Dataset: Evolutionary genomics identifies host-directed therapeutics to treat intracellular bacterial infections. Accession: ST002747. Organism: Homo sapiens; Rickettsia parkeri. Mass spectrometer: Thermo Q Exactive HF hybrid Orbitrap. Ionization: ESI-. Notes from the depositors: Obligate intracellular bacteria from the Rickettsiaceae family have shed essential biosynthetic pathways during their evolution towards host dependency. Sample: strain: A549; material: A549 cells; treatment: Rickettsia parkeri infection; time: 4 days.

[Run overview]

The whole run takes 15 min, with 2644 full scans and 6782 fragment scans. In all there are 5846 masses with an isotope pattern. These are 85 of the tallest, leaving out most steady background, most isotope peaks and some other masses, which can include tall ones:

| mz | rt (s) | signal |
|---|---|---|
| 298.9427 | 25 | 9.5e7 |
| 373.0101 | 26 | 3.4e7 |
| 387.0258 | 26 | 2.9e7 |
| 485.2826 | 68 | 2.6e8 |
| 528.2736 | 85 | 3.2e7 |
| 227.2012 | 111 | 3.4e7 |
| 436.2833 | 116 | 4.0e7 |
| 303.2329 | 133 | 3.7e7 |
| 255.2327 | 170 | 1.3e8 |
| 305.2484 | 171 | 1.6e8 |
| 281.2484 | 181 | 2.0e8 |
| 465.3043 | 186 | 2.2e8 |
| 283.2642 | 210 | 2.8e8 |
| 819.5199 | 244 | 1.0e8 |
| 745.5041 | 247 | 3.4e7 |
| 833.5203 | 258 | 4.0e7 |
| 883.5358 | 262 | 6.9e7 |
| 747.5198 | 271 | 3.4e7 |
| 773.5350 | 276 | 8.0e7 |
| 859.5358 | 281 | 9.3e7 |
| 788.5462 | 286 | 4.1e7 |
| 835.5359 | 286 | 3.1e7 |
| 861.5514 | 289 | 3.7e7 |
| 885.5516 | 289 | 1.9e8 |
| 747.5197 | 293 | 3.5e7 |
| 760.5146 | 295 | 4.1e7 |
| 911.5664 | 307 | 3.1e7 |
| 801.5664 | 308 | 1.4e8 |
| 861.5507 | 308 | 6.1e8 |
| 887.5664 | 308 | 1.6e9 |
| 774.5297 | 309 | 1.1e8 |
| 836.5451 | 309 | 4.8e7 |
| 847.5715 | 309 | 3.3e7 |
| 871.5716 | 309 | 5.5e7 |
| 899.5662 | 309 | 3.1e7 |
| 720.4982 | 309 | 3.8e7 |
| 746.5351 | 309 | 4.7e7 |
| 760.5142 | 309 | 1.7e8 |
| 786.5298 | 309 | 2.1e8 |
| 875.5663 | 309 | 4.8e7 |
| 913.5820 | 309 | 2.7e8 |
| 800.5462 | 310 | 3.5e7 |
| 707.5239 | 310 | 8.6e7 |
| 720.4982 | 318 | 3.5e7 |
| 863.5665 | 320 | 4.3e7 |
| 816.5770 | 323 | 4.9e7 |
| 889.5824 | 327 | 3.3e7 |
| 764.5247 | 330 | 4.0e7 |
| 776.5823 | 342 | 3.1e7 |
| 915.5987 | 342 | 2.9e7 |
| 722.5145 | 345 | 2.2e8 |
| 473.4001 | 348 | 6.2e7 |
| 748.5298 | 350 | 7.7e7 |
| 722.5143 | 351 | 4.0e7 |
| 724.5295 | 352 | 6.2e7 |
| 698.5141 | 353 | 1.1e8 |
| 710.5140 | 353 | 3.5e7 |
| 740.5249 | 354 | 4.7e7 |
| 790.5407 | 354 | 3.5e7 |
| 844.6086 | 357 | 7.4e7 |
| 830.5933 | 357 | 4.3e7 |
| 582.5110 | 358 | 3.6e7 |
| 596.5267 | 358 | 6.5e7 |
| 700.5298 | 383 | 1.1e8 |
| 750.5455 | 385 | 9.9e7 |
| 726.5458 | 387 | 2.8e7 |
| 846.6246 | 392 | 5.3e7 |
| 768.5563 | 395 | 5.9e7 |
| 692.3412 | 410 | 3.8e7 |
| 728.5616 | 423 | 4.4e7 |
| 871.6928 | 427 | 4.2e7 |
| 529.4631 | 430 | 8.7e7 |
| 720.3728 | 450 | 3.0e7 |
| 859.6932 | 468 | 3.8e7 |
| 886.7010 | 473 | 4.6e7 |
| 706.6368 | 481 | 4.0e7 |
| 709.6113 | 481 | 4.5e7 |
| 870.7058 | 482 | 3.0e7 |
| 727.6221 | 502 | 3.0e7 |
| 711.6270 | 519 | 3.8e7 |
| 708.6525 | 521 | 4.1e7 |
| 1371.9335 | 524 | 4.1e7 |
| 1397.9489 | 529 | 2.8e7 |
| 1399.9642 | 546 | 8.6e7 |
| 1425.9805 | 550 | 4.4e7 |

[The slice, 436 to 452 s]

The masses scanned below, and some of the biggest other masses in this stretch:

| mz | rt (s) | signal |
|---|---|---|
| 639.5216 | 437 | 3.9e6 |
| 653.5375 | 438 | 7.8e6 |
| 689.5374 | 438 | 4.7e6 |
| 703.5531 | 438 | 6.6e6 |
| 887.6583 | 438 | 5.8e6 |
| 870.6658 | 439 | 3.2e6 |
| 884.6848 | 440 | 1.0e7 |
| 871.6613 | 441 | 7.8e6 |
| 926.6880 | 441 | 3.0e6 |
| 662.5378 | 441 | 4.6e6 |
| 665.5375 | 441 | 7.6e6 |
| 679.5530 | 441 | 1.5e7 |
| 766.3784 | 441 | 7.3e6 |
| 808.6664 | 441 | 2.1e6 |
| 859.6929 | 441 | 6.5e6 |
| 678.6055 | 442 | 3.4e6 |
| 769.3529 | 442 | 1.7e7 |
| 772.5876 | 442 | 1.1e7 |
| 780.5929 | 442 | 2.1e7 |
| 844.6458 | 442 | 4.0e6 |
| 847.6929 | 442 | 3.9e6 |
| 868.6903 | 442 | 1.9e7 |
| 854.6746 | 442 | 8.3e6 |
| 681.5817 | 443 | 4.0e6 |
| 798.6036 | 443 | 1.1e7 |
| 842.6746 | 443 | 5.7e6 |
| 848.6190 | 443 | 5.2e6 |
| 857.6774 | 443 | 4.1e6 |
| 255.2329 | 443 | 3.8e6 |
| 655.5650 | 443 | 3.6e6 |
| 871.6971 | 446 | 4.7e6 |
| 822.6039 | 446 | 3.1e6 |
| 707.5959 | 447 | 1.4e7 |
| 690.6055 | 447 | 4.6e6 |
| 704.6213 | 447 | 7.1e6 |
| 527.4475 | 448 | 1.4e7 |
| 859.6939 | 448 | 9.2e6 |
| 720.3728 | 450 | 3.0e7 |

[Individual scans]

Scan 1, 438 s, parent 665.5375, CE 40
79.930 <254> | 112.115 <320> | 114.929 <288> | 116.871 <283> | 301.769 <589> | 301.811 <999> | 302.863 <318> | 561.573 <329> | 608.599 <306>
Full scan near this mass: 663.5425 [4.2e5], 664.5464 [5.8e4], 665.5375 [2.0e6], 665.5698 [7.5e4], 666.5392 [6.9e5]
Likely inorganic or metal-containing ion. Confidence 0.65.

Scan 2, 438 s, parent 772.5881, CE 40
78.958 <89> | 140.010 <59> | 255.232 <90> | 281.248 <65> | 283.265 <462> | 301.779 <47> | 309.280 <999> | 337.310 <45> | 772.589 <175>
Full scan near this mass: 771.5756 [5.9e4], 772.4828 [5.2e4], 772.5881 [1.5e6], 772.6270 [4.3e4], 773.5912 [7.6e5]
Likely formula C43H84NO8P ([M-H]-, ion C43H83NO8P-). Confidence 0.98.
Fragment ions:
- 255.232 = C16H31O2-
- 281.248 = C18H33O2-
- 309.280 = C20H37O2-
- 337.310 = C22H41O2-
- 772.589 = precursor

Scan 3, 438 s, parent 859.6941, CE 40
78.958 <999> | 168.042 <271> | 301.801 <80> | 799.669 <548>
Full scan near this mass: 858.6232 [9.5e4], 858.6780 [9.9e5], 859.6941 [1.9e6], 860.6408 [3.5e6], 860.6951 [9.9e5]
Lipid: SM 42:1;O2 (C47H95N2O6P, [M+HCOO]-).
Fragment ions:
- 168.042 = C4H11NO4P-
- 799.669 = C46H92N2O6P-

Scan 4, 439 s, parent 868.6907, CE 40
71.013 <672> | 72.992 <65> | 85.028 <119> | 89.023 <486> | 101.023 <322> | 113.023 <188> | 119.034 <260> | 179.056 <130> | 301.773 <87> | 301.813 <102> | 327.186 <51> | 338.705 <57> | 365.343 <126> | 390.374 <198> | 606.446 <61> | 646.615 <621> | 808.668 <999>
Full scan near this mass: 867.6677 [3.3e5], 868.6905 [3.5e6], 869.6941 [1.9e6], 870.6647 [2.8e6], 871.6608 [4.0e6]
Likely formula C48H91NO8 ([M+CH3COO]-, ion C50H94NO10-). Confidence 0.99.
Fragment ions:
- 72.992 = C2HO3-
- 113.023 = C5H5O3-
- 179.056 = C6H11O6-
- 390.374 = C26H48NO-
- 646.615 = C42H80NO3-
- 808.668 = C48H90NO8-

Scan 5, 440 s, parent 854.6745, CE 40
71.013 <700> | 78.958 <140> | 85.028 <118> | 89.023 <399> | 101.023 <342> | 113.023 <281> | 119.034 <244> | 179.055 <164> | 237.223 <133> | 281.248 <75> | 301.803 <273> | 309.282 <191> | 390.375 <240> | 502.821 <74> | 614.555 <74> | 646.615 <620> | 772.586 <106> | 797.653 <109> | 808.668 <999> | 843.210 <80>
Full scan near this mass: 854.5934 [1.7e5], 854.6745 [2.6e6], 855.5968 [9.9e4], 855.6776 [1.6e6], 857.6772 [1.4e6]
Appears at about the same time as scan 4, and together they fit one molecule, C48H91NO8, as [M+CH3COO]- there and [M+HCOO]- here. So this ion is probably C49H92NO10-.
Fragment ions:
- 113.023 = C5H5O3-
- 119.034 = C4H7O4-
- 179.055 = C6H11O6-
- 237.223 = C16H29O-
- 281.248 = C18H33O2-
- 646.615 = C42H80NO3-
- 772.586 = C47H80O8-•
- 808.668 = C48H90NO8-

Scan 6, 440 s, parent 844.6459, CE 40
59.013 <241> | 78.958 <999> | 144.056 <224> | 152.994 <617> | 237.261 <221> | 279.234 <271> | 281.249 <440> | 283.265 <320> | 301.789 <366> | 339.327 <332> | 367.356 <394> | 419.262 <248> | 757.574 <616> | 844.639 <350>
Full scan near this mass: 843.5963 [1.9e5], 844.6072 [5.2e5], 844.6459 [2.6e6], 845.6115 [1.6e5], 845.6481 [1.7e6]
Appears at about the same time as scan 4, and together they fit one molecule, C48H91NO8, as [M+CH3COO]- there and [M+Cl]- here. So this ion is probably C48H91ClNO8-.

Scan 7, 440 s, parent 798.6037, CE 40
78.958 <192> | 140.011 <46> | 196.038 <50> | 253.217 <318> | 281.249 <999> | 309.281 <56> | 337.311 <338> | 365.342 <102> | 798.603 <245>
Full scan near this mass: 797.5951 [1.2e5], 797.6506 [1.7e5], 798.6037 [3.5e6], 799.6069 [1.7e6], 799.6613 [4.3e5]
phosphatidylethanolamine; PE 18:1_22:1; C45H86NO8P; [M-H]-. Double-bond positions are not determined.
Fragment ions:
- 78.958 = O3P-
- 140.011 = C2H7NO4P-
- 196.038 = C5H11NO5P-
- 253.217 = C16H29O2-
- 281.249 = C18H33O2-
- 337.311 = C22H41O2-
- 365.342 = C24H45O2-
- 798.603 = precursor

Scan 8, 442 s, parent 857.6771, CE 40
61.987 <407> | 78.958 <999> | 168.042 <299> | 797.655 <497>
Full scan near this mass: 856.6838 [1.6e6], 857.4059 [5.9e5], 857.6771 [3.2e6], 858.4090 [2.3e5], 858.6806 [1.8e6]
Fragments are those of a sphingomyelin. Mass fits SM 42:2;O2, C47H93N2O6P, as [M+HCOO]-.
Fragment ions:
- 168.042 = C4H11NO4P-
- 797.655 = C46H90N2O6P-

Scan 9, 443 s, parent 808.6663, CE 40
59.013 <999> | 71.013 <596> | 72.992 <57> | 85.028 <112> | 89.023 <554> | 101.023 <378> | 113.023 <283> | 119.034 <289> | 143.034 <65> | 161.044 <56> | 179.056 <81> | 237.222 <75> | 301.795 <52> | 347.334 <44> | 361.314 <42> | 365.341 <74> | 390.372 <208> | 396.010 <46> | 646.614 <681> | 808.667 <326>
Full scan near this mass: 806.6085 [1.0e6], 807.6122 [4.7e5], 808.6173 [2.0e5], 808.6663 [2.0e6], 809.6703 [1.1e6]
Appears at about the same time as scan 4, and the two masses fit one molecule, C48H91NO8, as [M+CH3COO]- there and [M-H]- here. The ion is then C48H90NO8-.

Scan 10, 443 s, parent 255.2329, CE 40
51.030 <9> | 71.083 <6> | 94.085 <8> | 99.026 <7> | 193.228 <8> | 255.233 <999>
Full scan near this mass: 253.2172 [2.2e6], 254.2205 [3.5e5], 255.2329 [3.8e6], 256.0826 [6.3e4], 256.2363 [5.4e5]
Best ion formula, uncertain: C16H31O2-. A better scan would help confirm this.

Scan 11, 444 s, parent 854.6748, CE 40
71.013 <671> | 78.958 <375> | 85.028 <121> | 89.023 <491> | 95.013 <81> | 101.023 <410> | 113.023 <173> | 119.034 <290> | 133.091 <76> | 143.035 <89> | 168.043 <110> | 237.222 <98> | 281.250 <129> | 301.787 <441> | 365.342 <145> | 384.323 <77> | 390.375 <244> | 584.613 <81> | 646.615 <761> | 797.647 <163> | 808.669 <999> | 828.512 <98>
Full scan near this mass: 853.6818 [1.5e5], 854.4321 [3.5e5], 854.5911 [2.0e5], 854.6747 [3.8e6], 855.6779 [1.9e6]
Comes out with scan 4, and together they fit one molecule, C48H91NO8, as [M+CH3COO]- there and [M+HCOO]- here. The ion is then C49H92NO10-.

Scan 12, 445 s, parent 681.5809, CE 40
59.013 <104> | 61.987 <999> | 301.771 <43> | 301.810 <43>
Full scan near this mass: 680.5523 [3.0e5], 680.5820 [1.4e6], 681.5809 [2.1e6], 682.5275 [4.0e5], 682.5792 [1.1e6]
Likely inorganic or metal-containing ion. A better scan would help confirm this. Confidence 0.78.

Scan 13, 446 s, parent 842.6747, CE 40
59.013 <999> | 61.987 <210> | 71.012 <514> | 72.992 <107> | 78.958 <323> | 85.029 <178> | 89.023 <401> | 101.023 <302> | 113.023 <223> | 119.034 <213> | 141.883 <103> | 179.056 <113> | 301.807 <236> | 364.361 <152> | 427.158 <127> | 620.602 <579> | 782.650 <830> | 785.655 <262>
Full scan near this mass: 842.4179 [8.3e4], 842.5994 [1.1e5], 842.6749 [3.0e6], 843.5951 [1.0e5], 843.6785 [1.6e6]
The ion is C48H92NO10-.

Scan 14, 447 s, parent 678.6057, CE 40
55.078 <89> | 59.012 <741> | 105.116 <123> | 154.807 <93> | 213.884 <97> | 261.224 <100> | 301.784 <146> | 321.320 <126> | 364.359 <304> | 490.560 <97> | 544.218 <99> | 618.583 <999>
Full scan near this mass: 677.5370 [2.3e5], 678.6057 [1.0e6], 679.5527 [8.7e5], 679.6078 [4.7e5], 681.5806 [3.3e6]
Best ion formula, uncertain: C42H80NO5-. A better scan would help confirm this. Confidence 0.89.
Fragment ions:
- 364.359 = C24H46NO-
- 618.583 = C40H76NO3-

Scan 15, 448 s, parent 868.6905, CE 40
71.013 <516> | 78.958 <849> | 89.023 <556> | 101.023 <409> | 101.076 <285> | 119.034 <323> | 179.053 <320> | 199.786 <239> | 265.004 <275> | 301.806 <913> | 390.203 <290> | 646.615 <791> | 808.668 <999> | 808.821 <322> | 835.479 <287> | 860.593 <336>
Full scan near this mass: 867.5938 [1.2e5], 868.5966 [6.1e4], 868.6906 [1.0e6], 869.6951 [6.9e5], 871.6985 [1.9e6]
The ion is C50H94NO10-.

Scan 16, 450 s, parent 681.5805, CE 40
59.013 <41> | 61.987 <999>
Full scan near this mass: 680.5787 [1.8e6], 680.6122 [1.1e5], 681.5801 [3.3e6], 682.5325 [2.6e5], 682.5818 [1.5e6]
Likely inorganic or metal-containing ion. A better scan would help confirm this. Confidence 0.78.

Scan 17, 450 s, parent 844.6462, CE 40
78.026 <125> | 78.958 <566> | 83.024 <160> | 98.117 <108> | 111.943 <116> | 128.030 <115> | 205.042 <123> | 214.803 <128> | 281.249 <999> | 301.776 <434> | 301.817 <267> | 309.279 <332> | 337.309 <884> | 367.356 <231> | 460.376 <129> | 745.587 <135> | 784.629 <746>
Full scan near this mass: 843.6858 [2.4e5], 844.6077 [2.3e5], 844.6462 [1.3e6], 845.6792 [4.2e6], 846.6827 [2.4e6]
Elutes with scan 4, and the two masses fit one molecule, C48H91NO8, as [M+CH3COO]- there and [M+Cl]- here. The ion is then C48H91ClNO8-.

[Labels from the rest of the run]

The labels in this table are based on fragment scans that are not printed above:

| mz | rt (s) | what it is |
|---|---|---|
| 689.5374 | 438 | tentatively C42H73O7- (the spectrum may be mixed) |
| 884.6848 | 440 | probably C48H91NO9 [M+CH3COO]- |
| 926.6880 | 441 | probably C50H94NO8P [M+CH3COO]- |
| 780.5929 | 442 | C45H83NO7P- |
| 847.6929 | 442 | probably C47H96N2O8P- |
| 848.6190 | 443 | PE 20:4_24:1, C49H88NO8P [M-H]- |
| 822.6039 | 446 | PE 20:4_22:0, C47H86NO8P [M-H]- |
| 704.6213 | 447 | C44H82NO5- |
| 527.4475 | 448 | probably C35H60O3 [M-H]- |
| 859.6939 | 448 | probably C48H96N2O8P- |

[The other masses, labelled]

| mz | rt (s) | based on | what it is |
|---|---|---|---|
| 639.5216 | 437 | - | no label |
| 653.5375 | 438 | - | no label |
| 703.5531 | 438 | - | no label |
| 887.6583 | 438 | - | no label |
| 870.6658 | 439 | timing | probably [M+HCOO]- of the molecule that gives 884.6848 (C48H91NO9) |
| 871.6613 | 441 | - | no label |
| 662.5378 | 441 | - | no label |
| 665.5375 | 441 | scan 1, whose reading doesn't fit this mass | no label |
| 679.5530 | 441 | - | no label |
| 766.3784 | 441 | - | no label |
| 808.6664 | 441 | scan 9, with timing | probably [M-H]- of the molecule that gives 868.6903 (C48H91NO8) |
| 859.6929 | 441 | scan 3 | SM 42:1;O2, C47H95N2O6P [M+HCOO]- |
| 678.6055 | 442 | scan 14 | tentatively C42H80NO5- |
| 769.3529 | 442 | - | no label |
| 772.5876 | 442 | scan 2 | probably C43H84NO8P [M-H]- |
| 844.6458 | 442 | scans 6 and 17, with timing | probably [M+Cl]- of the molecule that gives 868.6903 (C48H91NO8) |
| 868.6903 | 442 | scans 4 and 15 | probably C48H91NO8 [M+CH3COO]- |
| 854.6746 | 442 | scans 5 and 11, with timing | probably [M+HCOO]- of the molecule that gives 868.6903 (C48H91NO8) |
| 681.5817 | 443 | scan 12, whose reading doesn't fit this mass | no label |
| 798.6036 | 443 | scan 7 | PE 18:1_22:1, C45H86NO8P [M-H]- |
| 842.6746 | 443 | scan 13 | probably C48H92NO10- |
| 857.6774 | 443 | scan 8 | SM 42:2;O2, C47H93N2O6P [M+HCOO]- |
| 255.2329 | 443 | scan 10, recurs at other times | tentatively C16H31O2- (perhaps background, or a peak's tail) |
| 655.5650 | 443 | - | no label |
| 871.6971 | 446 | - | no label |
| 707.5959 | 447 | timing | probably [M+NO3]- of the molecule that gives 704.6213 (C42H79NO3) |
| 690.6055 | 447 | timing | probably [M+HCOO]- of the molecule that gives 704.6213 (C42H79NO3) |
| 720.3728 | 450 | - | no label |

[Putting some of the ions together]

- At 440 s, 2 masses probably come from one molecule, C48H91NO9: 884.6848 [M+CH3COO]- and 870.6658 [M+HCOO]-.
- At 442 s, 4 masses probably come from one molecule, C48H91NO8: 868.6903 [M+CH3COO]-, 808.6664 [M-H]-, 854.6746 [M+HCOO]- and 844.6458 [M+Cl]-.
- At 447 s, 3 masses probably come from one molecule, C42H79NO3: 704.6213 [M+CH3COO]-, 690.6055 [M+HCOO]- and 707.5959 [M+NO3]-.